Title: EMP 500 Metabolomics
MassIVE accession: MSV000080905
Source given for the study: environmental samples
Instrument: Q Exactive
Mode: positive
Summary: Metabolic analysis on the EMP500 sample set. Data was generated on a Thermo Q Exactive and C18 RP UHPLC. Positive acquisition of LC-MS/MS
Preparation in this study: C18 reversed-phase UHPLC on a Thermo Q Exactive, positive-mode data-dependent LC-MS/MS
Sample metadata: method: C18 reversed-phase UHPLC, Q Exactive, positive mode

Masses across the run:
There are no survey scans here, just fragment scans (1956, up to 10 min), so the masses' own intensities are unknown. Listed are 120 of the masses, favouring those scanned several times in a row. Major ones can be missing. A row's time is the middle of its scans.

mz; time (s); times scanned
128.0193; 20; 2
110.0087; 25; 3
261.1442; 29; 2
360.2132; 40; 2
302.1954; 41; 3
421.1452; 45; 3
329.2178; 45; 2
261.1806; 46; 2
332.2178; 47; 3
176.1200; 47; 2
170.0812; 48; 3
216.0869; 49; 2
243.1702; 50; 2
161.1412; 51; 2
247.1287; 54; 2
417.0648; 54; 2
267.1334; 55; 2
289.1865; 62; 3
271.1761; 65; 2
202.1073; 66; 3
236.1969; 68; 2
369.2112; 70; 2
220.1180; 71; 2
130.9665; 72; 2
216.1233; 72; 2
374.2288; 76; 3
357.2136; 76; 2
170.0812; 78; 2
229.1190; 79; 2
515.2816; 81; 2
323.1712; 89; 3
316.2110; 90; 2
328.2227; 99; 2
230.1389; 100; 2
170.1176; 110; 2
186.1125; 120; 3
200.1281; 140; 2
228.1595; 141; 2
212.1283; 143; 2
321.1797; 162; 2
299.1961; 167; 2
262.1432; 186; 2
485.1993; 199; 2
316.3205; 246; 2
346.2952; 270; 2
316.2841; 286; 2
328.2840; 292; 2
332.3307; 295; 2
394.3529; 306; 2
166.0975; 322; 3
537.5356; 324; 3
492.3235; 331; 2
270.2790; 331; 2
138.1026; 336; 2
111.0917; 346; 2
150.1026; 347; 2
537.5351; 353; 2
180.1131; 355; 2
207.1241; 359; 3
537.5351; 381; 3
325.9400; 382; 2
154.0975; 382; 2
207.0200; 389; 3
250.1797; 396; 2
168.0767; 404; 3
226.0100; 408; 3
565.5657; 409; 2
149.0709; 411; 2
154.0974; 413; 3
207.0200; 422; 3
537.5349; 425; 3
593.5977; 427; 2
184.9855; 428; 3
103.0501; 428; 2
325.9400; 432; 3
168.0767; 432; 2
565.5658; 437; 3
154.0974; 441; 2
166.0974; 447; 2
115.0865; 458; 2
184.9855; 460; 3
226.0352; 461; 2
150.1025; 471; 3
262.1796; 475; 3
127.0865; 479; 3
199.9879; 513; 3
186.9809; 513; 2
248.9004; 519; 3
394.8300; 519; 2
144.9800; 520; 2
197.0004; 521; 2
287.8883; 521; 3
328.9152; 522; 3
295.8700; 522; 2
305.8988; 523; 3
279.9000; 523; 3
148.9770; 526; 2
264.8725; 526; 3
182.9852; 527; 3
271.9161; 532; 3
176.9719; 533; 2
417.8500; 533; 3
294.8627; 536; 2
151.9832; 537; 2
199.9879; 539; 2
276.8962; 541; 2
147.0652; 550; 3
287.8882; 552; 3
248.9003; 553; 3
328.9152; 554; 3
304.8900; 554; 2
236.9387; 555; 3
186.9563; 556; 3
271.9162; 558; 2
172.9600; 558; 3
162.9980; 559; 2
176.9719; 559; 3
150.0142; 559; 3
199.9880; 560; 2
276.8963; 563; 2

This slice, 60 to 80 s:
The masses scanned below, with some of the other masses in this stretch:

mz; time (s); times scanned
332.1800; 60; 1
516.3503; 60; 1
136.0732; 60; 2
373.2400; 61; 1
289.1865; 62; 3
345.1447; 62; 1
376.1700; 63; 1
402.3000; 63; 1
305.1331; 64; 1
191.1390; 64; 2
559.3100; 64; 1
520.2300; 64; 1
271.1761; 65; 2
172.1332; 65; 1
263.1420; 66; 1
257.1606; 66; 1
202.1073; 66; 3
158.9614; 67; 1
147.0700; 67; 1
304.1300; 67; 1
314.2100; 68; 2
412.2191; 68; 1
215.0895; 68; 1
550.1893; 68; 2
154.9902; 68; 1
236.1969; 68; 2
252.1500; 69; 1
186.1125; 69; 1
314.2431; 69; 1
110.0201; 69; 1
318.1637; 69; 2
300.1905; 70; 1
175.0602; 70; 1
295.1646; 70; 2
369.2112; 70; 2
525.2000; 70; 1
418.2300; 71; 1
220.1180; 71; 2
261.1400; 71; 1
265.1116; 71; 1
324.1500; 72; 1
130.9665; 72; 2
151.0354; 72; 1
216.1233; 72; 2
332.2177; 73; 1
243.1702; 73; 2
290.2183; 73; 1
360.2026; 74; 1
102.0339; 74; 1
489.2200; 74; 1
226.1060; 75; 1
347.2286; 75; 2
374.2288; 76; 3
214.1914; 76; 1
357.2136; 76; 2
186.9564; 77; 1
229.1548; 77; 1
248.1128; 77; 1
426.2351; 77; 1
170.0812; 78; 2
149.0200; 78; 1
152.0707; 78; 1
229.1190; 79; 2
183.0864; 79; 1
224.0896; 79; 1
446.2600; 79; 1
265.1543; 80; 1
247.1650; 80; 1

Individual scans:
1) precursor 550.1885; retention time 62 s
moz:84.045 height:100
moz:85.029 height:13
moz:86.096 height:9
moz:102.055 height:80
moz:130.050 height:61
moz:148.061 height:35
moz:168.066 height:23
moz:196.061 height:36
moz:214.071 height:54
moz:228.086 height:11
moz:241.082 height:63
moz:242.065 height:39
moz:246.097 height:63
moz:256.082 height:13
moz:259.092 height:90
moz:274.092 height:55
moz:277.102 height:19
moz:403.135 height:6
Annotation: Likely formula C21H31N3O14 ([M+H]+, ion C21H32N3O14+).
Annotated peaks: m/z 403.135 C16H23N2O10+; m/z 277.102 C10H17N2O7+; m/z 274.092 C11H16NO7+; m/z 259.092 C10H15N2O6+; m/z 256.082 C11H14NO6+; m/z 246.097 C10H16NO6+; m/z 242.065 C10H12NO6+; m/z 241.082 C10H13N2O5+; m/z 228.086 C10H14NO5+; m/z 214.071 C9H12NO5+; m/z 196.061 C9H10NO4+; m/z 168.066 C8H10NO3+; m/z 148.061 C5H10NO4+; m/z 130.050 C5H8NO3+; m/z 102.055 C4H8NO2+; m/z 86.096 C5H12N+; m/z 85.029 C4H5O2+; m/z 84.045 C4H6NO+

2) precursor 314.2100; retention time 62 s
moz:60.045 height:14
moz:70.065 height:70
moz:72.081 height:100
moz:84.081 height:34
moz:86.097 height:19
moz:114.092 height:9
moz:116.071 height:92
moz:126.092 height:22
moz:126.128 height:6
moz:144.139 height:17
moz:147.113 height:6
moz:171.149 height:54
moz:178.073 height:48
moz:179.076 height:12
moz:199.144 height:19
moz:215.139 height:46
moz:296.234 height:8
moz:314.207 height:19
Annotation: Likely formula C15H27N3O4 ([M+H]+, ion C15H28N3O4+).
Annotated peaks: m/z 314.207 precursor; m/z 215.139 C10H19N2O3+ (loss of C5H9NO); m/z 199.144 C10H19N2O2+; m/z 171.149 C9H19N2O+; m/z 147.113 C6H15N2O2+; m/z 144.139 C8H18NO+; m/z 126.128 C8H16N+; m/z 126.092 C7H12NO+; m/z 116.071 C5H10NO2+; m/z 114.092 C6H12NO+; m/z 86.097 C5H12N+; m/z 84.081 C5H10N+; m/z 72.081 C4H10N+; m/z 70.065 C4H8N+; m/z 60.045 C2H6NO+

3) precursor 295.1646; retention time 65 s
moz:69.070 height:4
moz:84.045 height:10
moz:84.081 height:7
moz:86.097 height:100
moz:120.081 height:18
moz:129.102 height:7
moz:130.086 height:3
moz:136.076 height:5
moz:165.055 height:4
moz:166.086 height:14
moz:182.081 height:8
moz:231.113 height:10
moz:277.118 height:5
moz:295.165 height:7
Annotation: Tentatively H-Leu-Tyr-OH, CC(C)CC(N)C(=O)NC(Cc1ccc(O)cc1)C(=O)O or a related isomer (C15H22N2O4, [M+H]+). Likely class: Carboxylic acids and derivatives.
Annotated peaks: m/z 295.165 precursor; m/z 231.113 C13H15N2O2+; m/z 182.081 C9H12NO3+; m/z 166.086 C9H12NO2+; m/z 136.076 C8H10NO+; m/z 129.102 C6H13N2O+; m/z 120.081 C8H10N+; m/z 86.097 C5H12N+; m/z 84.081 C5H10N+; m/z 84.045 C4H6NO+; m/z 69.070 C5H9+

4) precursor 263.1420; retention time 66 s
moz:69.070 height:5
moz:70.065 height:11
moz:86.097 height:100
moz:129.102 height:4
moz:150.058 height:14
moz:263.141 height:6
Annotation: Likely formula C11H22N2O3S ([M+H]+, ion C11H23N2O3S+). Likely class: Carboxylic acids and derivatives.
Annotated peaks: m/z 263.141 precursor; m/z 150.058 C5H12NO2S+; m/z 86.097 C5H12N+; m/z 70.065 C4H8N+; m/z 69.070 C5H9+
Structure candidates for C11H22N2O3S [M+H]+, most likely first: 17% Leu-met, CSCCC(NC(=O)C(N)CC(C)C)C(=O)O; 7% H-Ile-Met-OH, CCC(C)C(N)C(=O)NC(CCSC)C(=O)O; 76% other

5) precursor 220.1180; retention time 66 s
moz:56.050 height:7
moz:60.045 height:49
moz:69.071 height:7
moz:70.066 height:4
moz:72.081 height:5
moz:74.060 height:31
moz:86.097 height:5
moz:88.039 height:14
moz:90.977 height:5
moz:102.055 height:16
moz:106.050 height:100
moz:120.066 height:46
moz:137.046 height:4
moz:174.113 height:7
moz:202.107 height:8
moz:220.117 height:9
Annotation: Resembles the [M+H]+ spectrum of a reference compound (CCCC(=O)NC(CO)C(=O)O, m/z 176.0917); the precursor differs by +C2H4O. Ion C9H18NO5+, neutral C9H17NO5. Treat the relationship as a lead only.
Annotated peaks: m/z 220.117 precursor; m/z 202.107 C9H16NO4+ (loss of H2O); m/z 174.113 C8H16NO3+ (loss of CH2O2); m/z 120.066 C4H10NO3+; m/z 106.050 C3H8NO3+; m/z 102.055 C4H8NO2+; m/z 88.039 C3H6NO2+; m/z 74.060 C3H8NO+; m/z 60.045 C2H6NO+; m/z 56.050 C3H6N+

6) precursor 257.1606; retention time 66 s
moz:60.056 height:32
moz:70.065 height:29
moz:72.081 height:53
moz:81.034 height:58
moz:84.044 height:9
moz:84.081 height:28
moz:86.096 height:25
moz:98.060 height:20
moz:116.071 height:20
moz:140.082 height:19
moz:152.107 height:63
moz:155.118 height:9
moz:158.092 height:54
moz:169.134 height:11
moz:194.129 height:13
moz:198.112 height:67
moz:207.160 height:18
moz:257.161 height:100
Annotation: Likely formula C11H20N4O3 ([M+H]+, ion C11H21N4O3+). Likely class: Carboxylic acids and derivatives.
Annotated peaks: m/z 257.161 precursor; m/z 198.112 C10H16NO3+ (loss of CH5N3); m/z 194.129 C10H16N3O+ (loss of CH5NO2); m/z 169.134 C9H17N2O+ (loss of C2H4N2O2); m/z 158.092 C6H12N3O2+ (loss of C5H9NO); m/z 155.118 C8H15N2O+; m/z 152.107 C9H14NO+; m/z 140.082 C6H10N3O+; m/z 116.071 C5H10NO2+; m/z 98.060 C5H8NO+; m/z 86.096 C5H12N+; m/z 84.081 C5H10N+; m/z 84.044 C4H6NO+; m/z 81.034 C5H5O+; m/z 72.081 C4H10N+; m/z 70.065 C4H8N+

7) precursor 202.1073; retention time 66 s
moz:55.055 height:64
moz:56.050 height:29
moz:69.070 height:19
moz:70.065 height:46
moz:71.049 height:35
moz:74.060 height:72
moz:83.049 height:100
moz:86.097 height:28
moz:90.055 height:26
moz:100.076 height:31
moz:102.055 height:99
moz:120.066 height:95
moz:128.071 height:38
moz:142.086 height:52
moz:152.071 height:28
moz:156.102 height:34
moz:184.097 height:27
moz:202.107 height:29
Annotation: Appears at about the same time as scan 5, and together they fit one molecule, C9H17NO5, as [M+H]+ there and [M+H-H2O]+ here. So this ion is probably C9H16NO4+.
Annotated peaks: m/z 202.107 precursor; m/z 184.097 C9H14NO3+ (loss of H2O); m/z 156.102 C8H14NO2+ (loss of CH2O2); m/z 152.071 C8H10NO2+; m/z 142.086 C7H12NO2+ (loss of C2H4O2); m/z 128.071 C6H10NO2+ (loss of C3H6O2); m/z 120.066 C4H10NO3+ (loss of C5H6O); m/z 102.055 C4H8NO2+; m/z 100.076 C5H10NO+; m/z 90.055 C3H8NO2+; m/z 86.097 C5H12N+; m/z 83.049 C5H7O+; m/z 74.060 C3H8NO+; m/z 71.049 C4H7O+; m/z 70.065 C4H8N+; m/z 69.070 C5H9+; m/z 56.050 C3H6N+; m/z 55.055 C4H7+

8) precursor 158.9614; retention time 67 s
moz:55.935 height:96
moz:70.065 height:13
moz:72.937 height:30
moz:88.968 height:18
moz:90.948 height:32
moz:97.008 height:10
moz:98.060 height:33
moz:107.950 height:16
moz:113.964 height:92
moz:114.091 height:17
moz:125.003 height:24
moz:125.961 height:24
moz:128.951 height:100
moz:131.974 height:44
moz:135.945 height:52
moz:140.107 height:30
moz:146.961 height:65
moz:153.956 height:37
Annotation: Reads as salt cluster ion.

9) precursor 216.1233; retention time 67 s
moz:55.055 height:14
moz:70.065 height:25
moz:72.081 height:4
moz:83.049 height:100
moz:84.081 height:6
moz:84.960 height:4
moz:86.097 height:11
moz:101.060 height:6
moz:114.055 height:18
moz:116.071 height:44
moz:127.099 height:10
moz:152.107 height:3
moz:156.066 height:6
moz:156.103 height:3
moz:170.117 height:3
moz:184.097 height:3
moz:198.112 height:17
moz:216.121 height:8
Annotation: Likely formula C10H17NO4 ([M+H]+, ion C10H18NO4+). Likely class: Carboxylic acids and derivatives.
Annotated peaks: m/z 216.121 precursor; m/z 198.112 C10H16NO3+ (loss of H2O); m/z 156.066 C7H10NO3+ (loss of C3H8O); m/z 116.071 C5H10NO2+; m/z 114.055 C5H8NO2+; m/z 101.060 C5H9O2+; m/z 86.097 C5H12N+; m/z 84.081 C5H10N+; m/z 83.049 C5H7O+; m/z 72.081 C4H10N+; m/z 70.065 C4H8N+; m/z 55.055 C4H7+
Structure candidates for C10H17NO4 [M+H]+, most likely first: 5% CC(O)CCC(=O)N1CCCC1C(=O)O (in silico); 5% CC(O)C(C)C(=O)N1CCCC1C(=O)O (in silico); 90% other

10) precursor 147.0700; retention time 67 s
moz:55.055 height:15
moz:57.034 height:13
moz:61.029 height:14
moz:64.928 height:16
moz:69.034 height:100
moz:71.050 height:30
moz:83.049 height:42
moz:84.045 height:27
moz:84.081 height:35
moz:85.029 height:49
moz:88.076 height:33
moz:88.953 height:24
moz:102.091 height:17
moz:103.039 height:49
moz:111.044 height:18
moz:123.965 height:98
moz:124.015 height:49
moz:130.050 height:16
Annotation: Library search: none. No confident formula. Fragments with one fitting formula: 88.076 C4H10NO+, 84.081 C5H10N+, 71.050 C4H7O+, 55.055 C4H7+.

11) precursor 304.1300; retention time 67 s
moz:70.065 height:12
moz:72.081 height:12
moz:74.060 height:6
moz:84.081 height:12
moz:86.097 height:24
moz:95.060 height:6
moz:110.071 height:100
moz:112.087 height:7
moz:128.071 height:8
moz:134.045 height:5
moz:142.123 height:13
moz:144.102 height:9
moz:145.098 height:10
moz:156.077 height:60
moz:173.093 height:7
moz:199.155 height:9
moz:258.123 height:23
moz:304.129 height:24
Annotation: Likely formula C15H17N3O4 ([M+H]+, ion C15H18N3O4+). Likely class: Carboxylic acids and derivatives.
Annotated peaks: m/z 304.129 precursor; m/z 258.123 C14H16N3O2+ (loss of CH2O2); m/z 173.093 C7H13N2O3+; m/z 156.077 C6H10N3O2+; m/z 145.098 C6H13N2O2+; m/z 144.102 C7H14NO2+; m/z 134.045 C4H8NO4+; m/z 128.071 C6H10NO2+; m/z 112.087 C5H10N3+; m/z 110.071 C5H8N3+; m/z 95.060 C5H7N2+; m/z 86.097 C5H12N+; m/z 84.081 C5H10N+; m/z 74.060 C3H8NO+; m/z 72.081 C4H10N+; m/z 70.065 C4H8N+
Structure candidates for C15H17N3O4 [M+H]+, most likely first: 9% COc1ccc(CC(=O)NC(Cc2cnc[nH]2)C(=O)O)cc1; 4% O=C(CCc1ccc(O)cc1)NC(Cc1cnc[nH]1)C(=O)O (in silico); 4% O=C(NC(Cc1cnc[nH]1)C(=O)O)C(O)Cc1ccccc1 (in silico); 83% other

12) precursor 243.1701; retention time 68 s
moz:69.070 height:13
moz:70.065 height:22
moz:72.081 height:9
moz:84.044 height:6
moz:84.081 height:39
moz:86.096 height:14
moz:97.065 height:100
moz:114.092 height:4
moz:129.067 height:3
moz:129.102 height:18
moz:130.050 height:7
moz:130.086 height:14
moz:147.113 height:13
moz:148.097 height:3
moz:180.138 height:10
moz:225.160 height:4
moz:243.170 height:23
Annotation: Likely formula C12H22N2O3 ([M+H]+, ion C12H23N2O3+). Likely class: Carboxylic acids and derivatives.
Annotated peaks: m/z 243.170 precursor; m/z 225.160 C12H21N2O2+ (loss of H2O); m/z 180.138 C11H18NO+ (loss of CH5NO2); m/z 147.113 C6H15N2O2+ (loss of C6H8O); m/z 130.086 C6H12NO2+; m/z 130.050 C5H8NO3+; m/z 129.102 C6H13N2O+; m/z 97.065 C6H9O+; m/z 86.096 C5H12N+; m/z 84.081 C5H10N+; m/z 84.044 C4H6NO+; m/z 72.081 C4H10N+; m/z 70.065 C4H8N+; m/z 69.070 C5H9+

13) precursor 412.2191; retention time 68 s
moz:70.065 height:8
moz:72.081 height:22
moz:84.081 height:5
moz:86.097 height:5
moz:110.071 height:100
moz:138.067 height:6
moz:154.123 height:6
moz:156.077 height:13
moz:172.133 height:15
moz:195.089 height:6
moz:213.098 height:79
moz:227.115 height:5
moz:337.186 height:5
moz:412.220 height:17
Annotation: Likely formula C18H29N5O6 ([M+H]+, ion C18H30N5O6+). Likely class: Polypeptides.
Annotated peaks: m/z 412.220 precursor; m/z 337.186 C16H25N4O4+ (loss of C2H5NO2); m/z 227.115 C9H15N4O3+; m/z 213.098 C8H13N4O3+; m/z 172.133 C9H18NO2+; m/z 156.077 C6H10N3O2+; m/z 154.123 C9H16NO+; m/z 138.067 C6H8N3O+; m/z 110.071 C5H8N3+; m/z 86.097 C5H12N+; m/z 84.081 C5H10N+; m/z 72.081 C4H10N+; m/z 70.065 C4H8N+
Structure candidates for C18H29N5O6 [M+H]+, most likely first: 15% CCC(O)CC(=O)NC(C(=O)NC(Cc1cnc[nH]1)C(=O)NCC(=O)O)C(C)C (in silico); 85% other

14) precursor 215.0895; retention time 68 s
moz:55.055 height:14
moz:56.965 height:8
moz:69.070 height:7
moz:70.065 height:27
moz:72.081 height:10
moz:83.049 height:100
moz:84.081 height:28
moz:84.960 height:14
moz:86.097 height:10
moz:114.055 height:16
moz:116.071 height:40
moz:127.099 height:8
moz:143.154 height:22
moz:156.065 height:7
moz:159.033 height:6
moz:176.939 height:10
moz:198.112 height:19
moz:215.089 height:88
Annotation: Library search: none. No confident formula. Fragments with one fitting formula: 84.081 C5H10N+, 72.081 C4H10N+, 70.065 C4H8N+, 69.070 C5H9+, 55.055 C4H7+.

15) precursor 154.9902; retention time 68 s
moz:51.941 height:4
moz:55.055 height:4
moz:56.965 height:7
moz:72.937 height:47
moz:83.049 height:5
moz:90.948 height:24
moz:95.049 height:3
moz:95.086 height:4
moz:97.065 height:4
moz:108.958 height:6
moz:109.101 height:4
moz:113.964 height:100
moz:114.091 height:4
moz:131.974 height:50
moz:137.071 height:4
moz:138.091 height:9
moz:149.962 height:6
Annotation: Reads as inorganic or metal-containing ion.

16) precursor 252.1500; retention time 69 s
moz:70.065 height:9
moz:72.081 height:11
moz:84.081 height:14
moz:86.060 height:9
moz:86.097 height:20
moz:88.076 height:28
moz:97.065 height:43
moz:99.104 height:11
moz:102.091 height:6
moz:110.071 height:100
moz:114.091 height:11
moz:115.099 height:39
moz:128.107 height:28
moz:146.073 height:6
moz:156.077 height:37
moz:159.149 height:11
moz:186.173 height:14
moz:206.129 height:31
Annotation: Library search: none. No confident formula. Fragments with one fitting formula: 159.149 C8H19N2O+, 86.097 C5H12N+, 84.081 C5H10N+, 72.081 C4H10N+, 70.065 C4H8N+.

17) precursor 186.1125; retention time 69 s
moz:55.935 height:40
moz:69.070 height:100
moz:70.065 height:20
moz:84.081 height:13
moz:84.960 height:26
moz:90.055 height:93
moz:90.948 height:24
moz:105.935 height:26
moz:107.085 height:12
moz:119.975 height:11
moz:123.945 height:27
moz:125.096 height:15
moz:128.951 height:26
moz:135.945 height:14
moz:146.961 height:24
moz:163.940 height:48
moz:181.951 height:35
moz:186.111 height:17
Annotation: Ion formula probably C9H16NO3+. A better scan would help confirm this.

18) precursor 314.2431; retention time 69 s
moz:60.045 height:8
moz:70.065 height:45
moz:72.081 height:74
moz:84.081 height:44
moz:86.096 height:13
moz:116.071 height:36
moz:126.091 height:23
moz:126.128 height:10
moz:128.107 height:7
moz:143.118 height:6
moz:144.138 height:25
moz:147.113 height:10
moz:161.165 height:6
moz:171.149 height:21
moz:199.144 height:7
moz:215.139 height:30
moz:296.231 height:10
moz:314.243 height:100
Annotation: Ion formula probably C16H32N3O3+.
Annotated peaks: m/z 314.243 precursor; m/z 215.139 C10H19N2O3+ (loss of C6H13N); m/z 199.144 C10H19N2O2+; m/z 171.149 C9H19N2O+; m/z 161.165 C8H21N2O+; m/z 147.113 C6H15N2O2+; m/z 144.138 C8H18NO+; m/z 143.118 C7H15N2O+; m/z 128.107 C7H14NO+; m/z 126.128 C8H16N+; m/z 126.091 C7H12NO+; m/z 116.071 C5H10NO2+; m/z 86.096 C5H12N+; m/z 84.081 C5H10N+; m/z 72.081 C4H10N+; m/z 70.065 C4H8N+; m/z 60.045 C2H6NO+

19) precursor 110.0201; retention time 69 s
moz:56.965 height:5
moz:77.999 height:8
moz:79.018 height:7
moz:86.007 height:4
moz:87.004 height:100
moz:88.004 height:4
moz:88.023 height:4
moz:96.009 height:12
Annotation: Reads as inorganic or metal-containing ion. A better scan would help confirm this.

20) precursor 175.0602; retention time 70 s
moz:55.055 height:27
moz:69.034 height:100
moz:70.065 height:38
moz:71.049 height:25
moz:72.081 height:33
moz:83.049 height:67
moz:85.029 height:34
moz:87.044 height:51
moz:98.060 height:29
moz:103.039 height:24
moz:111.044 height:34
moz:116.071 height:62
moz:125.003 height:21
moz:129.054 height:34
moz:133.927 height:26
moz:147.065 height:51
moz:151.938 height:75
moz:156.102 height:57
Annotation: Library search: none. No confident formula. Neutral losses: CO to 147.065, CH2O2 to 129.054, CH2O2 + H2O to 111.044. Fragments with one fitting formula: 111.044 C6H7O2+, 103.039 C4H7O3+, 98.060 C5H8NO+, 87.044 C4H7O2+, 85.029 C4H5O2+, 83.049 C5H7O+, 71.049 C4H7O+, 70.065 C4H8N+, 69.034 C4H5O+, 55.055 C4H7+.

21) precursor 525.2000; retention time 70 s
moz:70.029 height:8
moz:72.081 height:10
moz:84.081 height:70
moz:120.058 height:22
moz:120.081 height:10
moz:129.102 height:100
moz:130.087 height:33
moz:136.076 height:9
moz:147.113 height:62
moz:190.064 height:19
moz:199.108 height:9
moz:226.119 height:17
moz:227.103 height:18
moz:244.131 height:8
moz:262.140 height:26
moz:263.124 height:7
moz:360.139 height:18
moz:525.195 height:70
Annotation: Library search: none. No confident formula. Fragments with one fitting formula: 147.113 C6H15N2O2+, 136.076 C8H10NO+, 130.087 C6H12NO2+, 120.081 C8H10N+, 84.081 C5H10N+, 72.081 C4H10N+, 70.029 C3H4NO+.

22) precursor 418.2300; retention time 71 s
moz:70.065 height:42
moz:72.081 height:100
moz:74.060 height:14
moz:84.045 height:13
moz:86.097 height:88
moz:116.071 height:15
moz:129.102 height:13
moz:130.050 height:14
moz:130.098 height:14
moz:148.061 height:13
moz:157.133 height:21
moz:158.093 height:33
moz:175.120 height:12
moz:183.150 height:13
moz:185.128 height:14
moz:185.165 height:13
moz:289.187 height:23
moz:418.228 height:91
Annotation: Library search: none. Ranked ion formulas (unconfirmed): C17H32N5O7+ 0.12. Neutral losses: C5H7NO3 to 289.187. Fragments with one fitting formula: 158.093 C6H12N3O2+, 130.098 C5H12N3O+, 130.050 C5H8NO3+, 116.071 C5H10NO2+, 86.097 C5H12N+, 84.045 C4H6NO+, 74.060 C3H8NO+, 72.081 C4H10N+, 70.065 C4H8N+.

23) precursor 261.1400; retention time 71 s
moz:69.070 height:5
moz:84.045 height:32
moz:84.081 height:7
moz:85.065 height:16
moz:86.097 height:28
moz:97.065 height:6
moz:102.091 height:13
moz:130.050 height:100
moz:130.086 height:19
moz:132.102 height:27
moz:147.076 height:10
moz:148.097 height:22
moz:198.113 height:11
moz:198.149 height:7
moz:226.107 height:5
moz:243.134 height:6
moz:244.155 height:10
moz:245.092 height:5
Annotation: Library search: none. No confident formula. Fragments with one fitting formula: 132.102 C6H14NO2+, 130.086 C6H12NO2+, 86.097 C5H12N+, 84.081 C5H10N+, 84.045 C4H6NO+, 69.070 C5H9+.

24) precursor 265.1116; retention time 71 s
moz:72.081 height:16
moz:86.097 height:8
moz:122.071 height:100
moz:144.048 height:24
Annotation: Composition C12H17N4OS+; not identified further. Likely class: Diazines.
Annotated peaks: m/z 144.048 C6H10NOS+; m/z 122.071 C6H8N3+; m/z 86.097 C5H12N+; m/z 72.081 C4H10N+

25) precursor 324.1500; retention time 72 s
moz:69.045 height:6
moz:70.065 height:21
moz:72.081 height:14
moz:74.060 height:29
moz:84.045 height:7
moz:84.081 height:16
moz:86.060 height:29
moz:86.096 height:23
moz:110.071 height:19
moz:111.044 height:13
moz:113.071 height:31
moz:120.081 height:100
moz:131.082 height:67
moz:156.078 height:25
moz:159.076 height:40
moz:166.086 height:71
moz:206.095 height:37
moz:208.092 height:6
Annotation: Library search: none. No confident formula. Fragments with one fitting formula: 159.076 C6H11N2O3+, 131.082 C5H11N2O2+, 120.081 C8H10N+, 113.071 C5H9N2O+, 111.044 C6H7O2+, 110.071 C5H8N3+, 86.096 C5H12N+, 86.060 C4H8NO+, 84.081 C5H10N+, 84.045 C4H6NO+, 74.060 C3H8NO+, 72.081 C4H10N+, 70.065 C4H8N+, 69.045 C3H5N2+.

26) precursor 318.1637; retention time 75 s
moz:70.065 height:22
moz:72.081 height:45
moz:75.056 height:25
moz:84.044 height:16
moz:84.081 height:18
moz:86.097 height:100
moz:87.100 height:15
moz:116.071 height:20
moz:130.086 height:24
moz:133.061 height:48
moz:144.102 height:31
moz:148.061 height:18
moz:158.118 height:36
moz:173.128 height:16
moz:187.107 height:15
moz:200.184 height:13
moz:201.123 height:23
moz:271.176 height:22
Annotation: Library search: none. No confident formula. Fragments with one fitting formula: 158.118 C8H16NO2+, 144.102 C7H14NO2+, 116.071 C5H10NO2+, 86.097 C5H12N+, 84.081 C5H10N+, 84.044 C4H6NO+, 75.056 C2H7N2O+, 72.081 C4H10N+, 70.065 C4H8N+.

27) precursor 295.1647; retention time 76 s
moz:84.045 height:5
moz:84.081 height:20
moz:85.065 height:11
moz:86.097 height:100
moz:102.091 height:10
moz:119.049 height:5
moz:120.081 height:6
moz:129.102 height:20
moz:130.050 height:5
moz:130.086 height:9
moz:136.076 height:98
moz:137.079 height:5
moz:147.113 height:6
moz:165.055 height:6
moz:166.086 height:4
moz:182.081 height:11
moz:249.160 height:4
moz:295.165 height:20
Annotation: [M+H]+ of C15H22N2O4: H-Leu-Tyr-OH, CC(C)CC(N)C(=O)NC(Cc1ccc(O)cc1)C(=O)O, or an isomer much like it. Likely class: Carboxylic acids and derivatives.
Annotated peaks: m/z 295.165 precursor; m/z 249.160 C14H21N2O2+ (loss of CH2O2); m/z 182.081 C9H12NO3+; m/z 166.086 C9H12NO2+; m/z 165.055 C9H9O3+; m/z 147.113 C6H15N2O2+; m/z 136.076 C8H10NO+; m/z 130.086 C6H12NO2+; m/z 130.050 C5H8NO3+; m/z 129.102 C6H13N2O+; m/z 120.081 C8H10N+; m/z 119.049 C8H7O+; m/z 102.091 C5H12NO+; m/z 86.097 C5H12N+; m/z 85.065 C5H9O+; m/z 84.081 C5H10N+; m/z 84.045 C4H6NO+
Structure candidates for C15H22N2O4 [M+H]+, most likely first: 45% H-Leu-Tyr-OH, CC(C)CC(N)C(=O)NC(Cc1ccc(O)cc1)C(=O)O; 7% Ile-Tyr, CCC(C)C(N)C(=O)NC(Cc1ccc(O)cc1)C(=O)O; 48% other

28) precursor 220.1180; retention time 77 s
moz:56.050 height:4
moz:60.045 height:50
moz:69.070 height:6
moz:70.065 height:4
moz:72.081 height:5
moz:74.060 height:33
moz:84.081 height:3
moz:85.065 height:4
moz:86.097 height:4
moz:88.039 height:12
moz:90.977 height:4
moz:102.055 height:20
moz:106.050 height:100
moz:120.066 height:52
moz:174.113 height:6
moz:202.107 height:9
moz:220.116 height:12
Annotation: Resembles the [M+H]+ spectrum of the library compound (CCCC(=O)NC(CO)C(=O)O, m/z 176.0917); the precursor differs by +C2H4O. So [M+H]+ of C9H17NO5. The scaffold is a hypothesis.
Annotated peaks: m/z 220.116 precursor; m/z 202.107 C9H16NO4+ (loss of H2O); m/z 174.113 C8H16NO3+ (loss of CH2O2); m/z 120.066 C4H10NO3+; m/z 106.050 C3H8NO3+; m/z 102.055 C4H8NO2+; m/z 88.039 C3H6NO2+; m/z 84.081 C5H10N+; m/z 74.060 C3H8NO+; m/z 60.045 C2H6NO+; m/z 56.050 C3H6N+

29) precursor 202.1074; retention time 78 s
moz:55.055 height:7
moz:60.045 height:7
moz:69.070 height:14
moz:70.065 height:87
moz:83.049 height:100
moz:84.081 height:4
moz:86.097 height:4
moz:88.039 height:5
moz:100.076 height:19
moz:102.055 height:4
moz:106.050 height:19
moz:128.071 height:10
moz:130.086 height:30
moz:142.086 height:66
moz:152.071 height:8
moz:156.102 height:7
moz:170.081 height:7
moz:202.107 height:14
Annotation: Comes out with scan 5, and together they fit one molecule, C9H17NO5, as [M+H]+ there and [M+H-H2O]+ here. So this ion is probably C9H16NO4+.
Annotated peaks: m/z 202.107 precursor; m/z 170.081 C8H12NO3+ (loss of CH4O); m/z 156.102 C8H14NO2+ (loss of CH2O2); m/z 152.071 C8H10NO2+; m/z 142.086 C7H12NO2+ (loss of C2H4O2); m/z 130.086 C6H12NO2+ (loss of C3H4O2); m/z 128.071 C6H10NO2+ (loss of C3H6O2); m/z 106.050 C3H8NO3+ (loss of C6H8O); m/z 100.076 C5H10NO+; m/z 88.039 C3H6NO2+; m/z 86.097 C5H12N+; m/z 83.049 C5H7O+; m/z 70.065 C4H8N+; m/z 69.070 C5H9+; m/z 60.045 C2H6NO+; m/z 55.055 C4H7+

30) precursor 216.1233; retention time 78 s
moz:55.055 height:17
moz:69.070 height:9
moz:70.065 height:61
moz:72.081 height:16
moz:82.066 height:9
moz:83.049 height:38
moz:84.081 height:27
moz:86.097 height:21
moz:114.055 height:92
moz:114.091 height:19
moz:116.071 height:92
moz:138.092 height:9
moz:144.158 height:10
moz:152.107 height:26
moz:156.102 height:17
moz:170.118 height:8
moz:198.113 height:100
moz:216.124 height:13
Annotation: Likely formula C10H17NO4 ([M+H]+, ion C10H18NO4+). Likely class: Carboxylic acids and derivatives.
Annotated peaks: m/z 216.124 precursor; m/z 198.113 C10H16NO3+ (loss of H2O); m/z 170.118 C9H16NO2+ (loss of CH2O2); m/z 156.102 C8H14NO2+ (loss of C2H4O2); m/z 152.107 C9H14NO+ (loss of CH2O2 + H2O); m/z 138.092 C8H12NO+ (loss of C2H6O3); m/z 116.071 C5H10NO2+; m/z 114.091 C6H12NO+; m/z 114.055 C5H8NO2+; m/z 86.097 C5H12N+; m/z 84.081 C5H10N+; m/z 83.049 C5H7O+; m/z 82.066 C5H8N+; m/z 72.081 C4H10N+; m/z 70.065 C4H8N+; m/z 69.070 C5H9+; m/z 55.055 C4H7+
Structure candidates for C10H17NO4 [M+H]+, most likely first: 5% CC(O)CCC(=O)N1CCCC1C(=O)O (in silico); 5% CC(O)C(C)C(=O)N1CCCC1C(=O)O (in silico); 90% other

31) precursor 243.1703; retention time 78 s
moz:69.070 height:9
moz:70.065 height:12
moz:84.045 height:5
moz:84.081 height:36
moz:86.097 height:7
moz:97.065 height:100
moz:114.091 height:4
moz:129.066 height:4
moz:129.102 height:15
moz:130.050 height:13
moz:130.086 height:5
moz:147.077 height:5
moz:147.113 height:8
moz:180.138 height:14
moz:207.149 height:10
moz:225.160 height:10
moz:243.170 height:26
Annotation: Likely formula C12H22N2O3 ([M+H]+, ion C12H23N2O3+). Likely class: Carboxylic acids and derivatives.
Annotated peaks: m/z 243.170 precursor; m/z 225.160 C12H21N2O2+ (loss of H2O); m/z 207.149 C12H19N2O+ (loss of 2 H2O); m/z 180.138 C11H18NO+ (loss of CH5NO2); m/z 147.113 C6H15N2O2+ (loss of C6H8O); m/z 147.077 C5H11N2O3+ (loss of C7H12); m/z 130.086 C6H12NO2+; m/z 130.050 C5H8NO3+; m/z 129.102 C6H13N2O+; m/z 129.066 C5H9N2O2+; m/z 114.091 C6H12NO+; m/z 97.065 C6H9O+; m/z 86.097 C5H12N+; m/z 84.081 C5H10N+; m/z 84.045 C4H6NO+; m/z 70.065 C4H8N+; m/z 69.070 C5H9+

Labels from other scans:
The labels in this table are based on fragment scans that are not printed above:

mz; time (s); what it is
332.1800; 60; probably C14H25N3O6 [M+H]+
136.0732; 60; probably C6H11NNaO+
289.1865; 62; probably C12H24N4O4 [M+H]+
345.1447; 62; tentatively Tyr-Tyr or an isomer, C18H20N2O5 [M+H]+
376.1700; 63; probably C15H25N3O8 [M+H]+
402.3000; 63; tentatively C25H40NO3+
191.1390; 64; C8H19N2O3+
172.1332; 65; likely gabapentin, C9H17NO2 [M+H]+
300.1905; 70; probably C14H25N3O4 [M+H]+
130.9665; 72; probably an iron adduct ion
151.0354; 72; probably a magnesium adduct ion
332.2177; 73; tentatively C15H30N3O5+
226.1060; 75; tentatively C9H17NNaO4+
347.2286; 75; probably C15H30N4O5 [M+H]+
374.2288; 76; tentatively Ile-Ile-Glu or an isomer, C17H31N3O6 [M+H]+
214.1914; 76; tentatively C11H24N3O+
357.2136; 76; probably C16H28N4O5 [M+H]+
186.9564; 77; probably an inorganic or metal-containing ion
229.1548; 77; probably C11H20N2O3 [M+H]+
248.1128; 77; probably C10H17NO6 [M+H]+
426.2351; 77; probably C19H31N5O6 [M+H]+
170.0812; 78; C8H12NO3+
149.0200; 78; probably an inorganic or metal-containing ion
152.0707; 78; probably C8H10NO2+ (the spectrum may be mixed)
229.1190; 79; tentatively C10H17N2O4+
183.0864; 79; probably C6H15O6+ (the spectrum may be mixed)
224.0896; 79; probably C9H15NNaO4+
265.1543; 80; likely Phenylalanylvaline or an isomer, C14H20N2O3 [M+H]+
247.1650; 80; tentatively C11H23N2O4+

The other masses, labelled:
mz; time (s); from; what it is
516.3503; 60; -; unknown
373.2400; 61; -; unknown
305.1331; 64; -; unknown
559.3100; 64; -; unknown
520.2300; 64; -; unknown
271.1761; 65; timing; probably [M+H-H2O]+ of the molecule that gives 289.1865 (C12H24N4O4)
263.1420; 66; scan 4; probably C11H22N2O3S [M+H]+
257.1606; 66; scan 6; probably C11H20N4O3 [M+H]+
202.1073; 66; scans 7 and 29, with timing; probably [M+H-H2O]+ of the molecule that gives 220.1180 (C9H17NO5)
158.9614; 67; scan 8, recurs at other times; probably a salt cluster ion (perhaps background, or a peak's tail)
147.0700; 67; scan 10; unknown
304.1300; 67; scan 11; probably C15H17N3O4 [M+H]+
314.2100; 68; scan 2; probably C15H27N3O4 [M+H]+
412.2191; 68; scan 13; probably C18H29N5O6 [M+H]+
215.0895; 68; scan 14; unknown
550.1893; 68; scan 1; probably C21H31N3O14 [M+H]+
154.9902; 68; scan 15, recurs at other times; probably an inorganic or metal-containing ion (perhaps background, or a peak's tail)
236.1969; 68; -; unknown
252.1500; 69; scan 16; unknown
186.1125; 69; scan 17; tentatively C9H16NO3+
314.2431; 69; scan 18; tentatively C16H32N3O3+
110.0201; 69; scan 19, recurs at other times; probably an inorganic or metal-containing ion (perhaps background, or a peak's tail)
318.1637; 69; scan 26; unknown
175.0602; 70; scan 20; unknown
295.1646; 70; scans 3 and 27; H-Leu-Tyr-OH or an isomer, C15H22N2O4 [M+H]+
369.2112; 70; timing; probably [M+Na]+ of the molecule that gives 347.2286 (C15H30N4O5)
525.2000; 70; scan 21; unknown
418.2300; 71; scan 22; unknown
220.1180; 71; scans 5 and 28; probably C9H17NO5 [M+H]+
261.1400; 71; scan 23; unknown
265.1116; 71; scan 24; C12H17N4OS+
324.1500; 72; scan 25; unknown
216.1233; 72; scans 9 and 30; probably C10H17NO4 [M+H]+
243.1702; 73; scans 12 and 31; probably C12H22N2O3 [M+H]+
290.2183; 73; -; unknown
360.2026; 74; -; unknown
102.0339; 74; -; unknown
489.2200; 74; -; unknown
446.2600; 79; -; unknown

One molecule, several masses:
- At 62 s, 2 masses probably come from one molecule, C12H24N4O4: 289.1865 [M+H]+ and 271.1761 [M+H-H2O]+.
- At 71 s, 2 masses probably come from one molecule, C9H17NO5: 220.1180 [M+H]+ and 202.1073 [M+H-H2O]+.
- At 75 s, 2 masses probably come from one molecule, C15H30N4O5: 347.2286 [M+H]+ and 369.2112 [M+Na]+.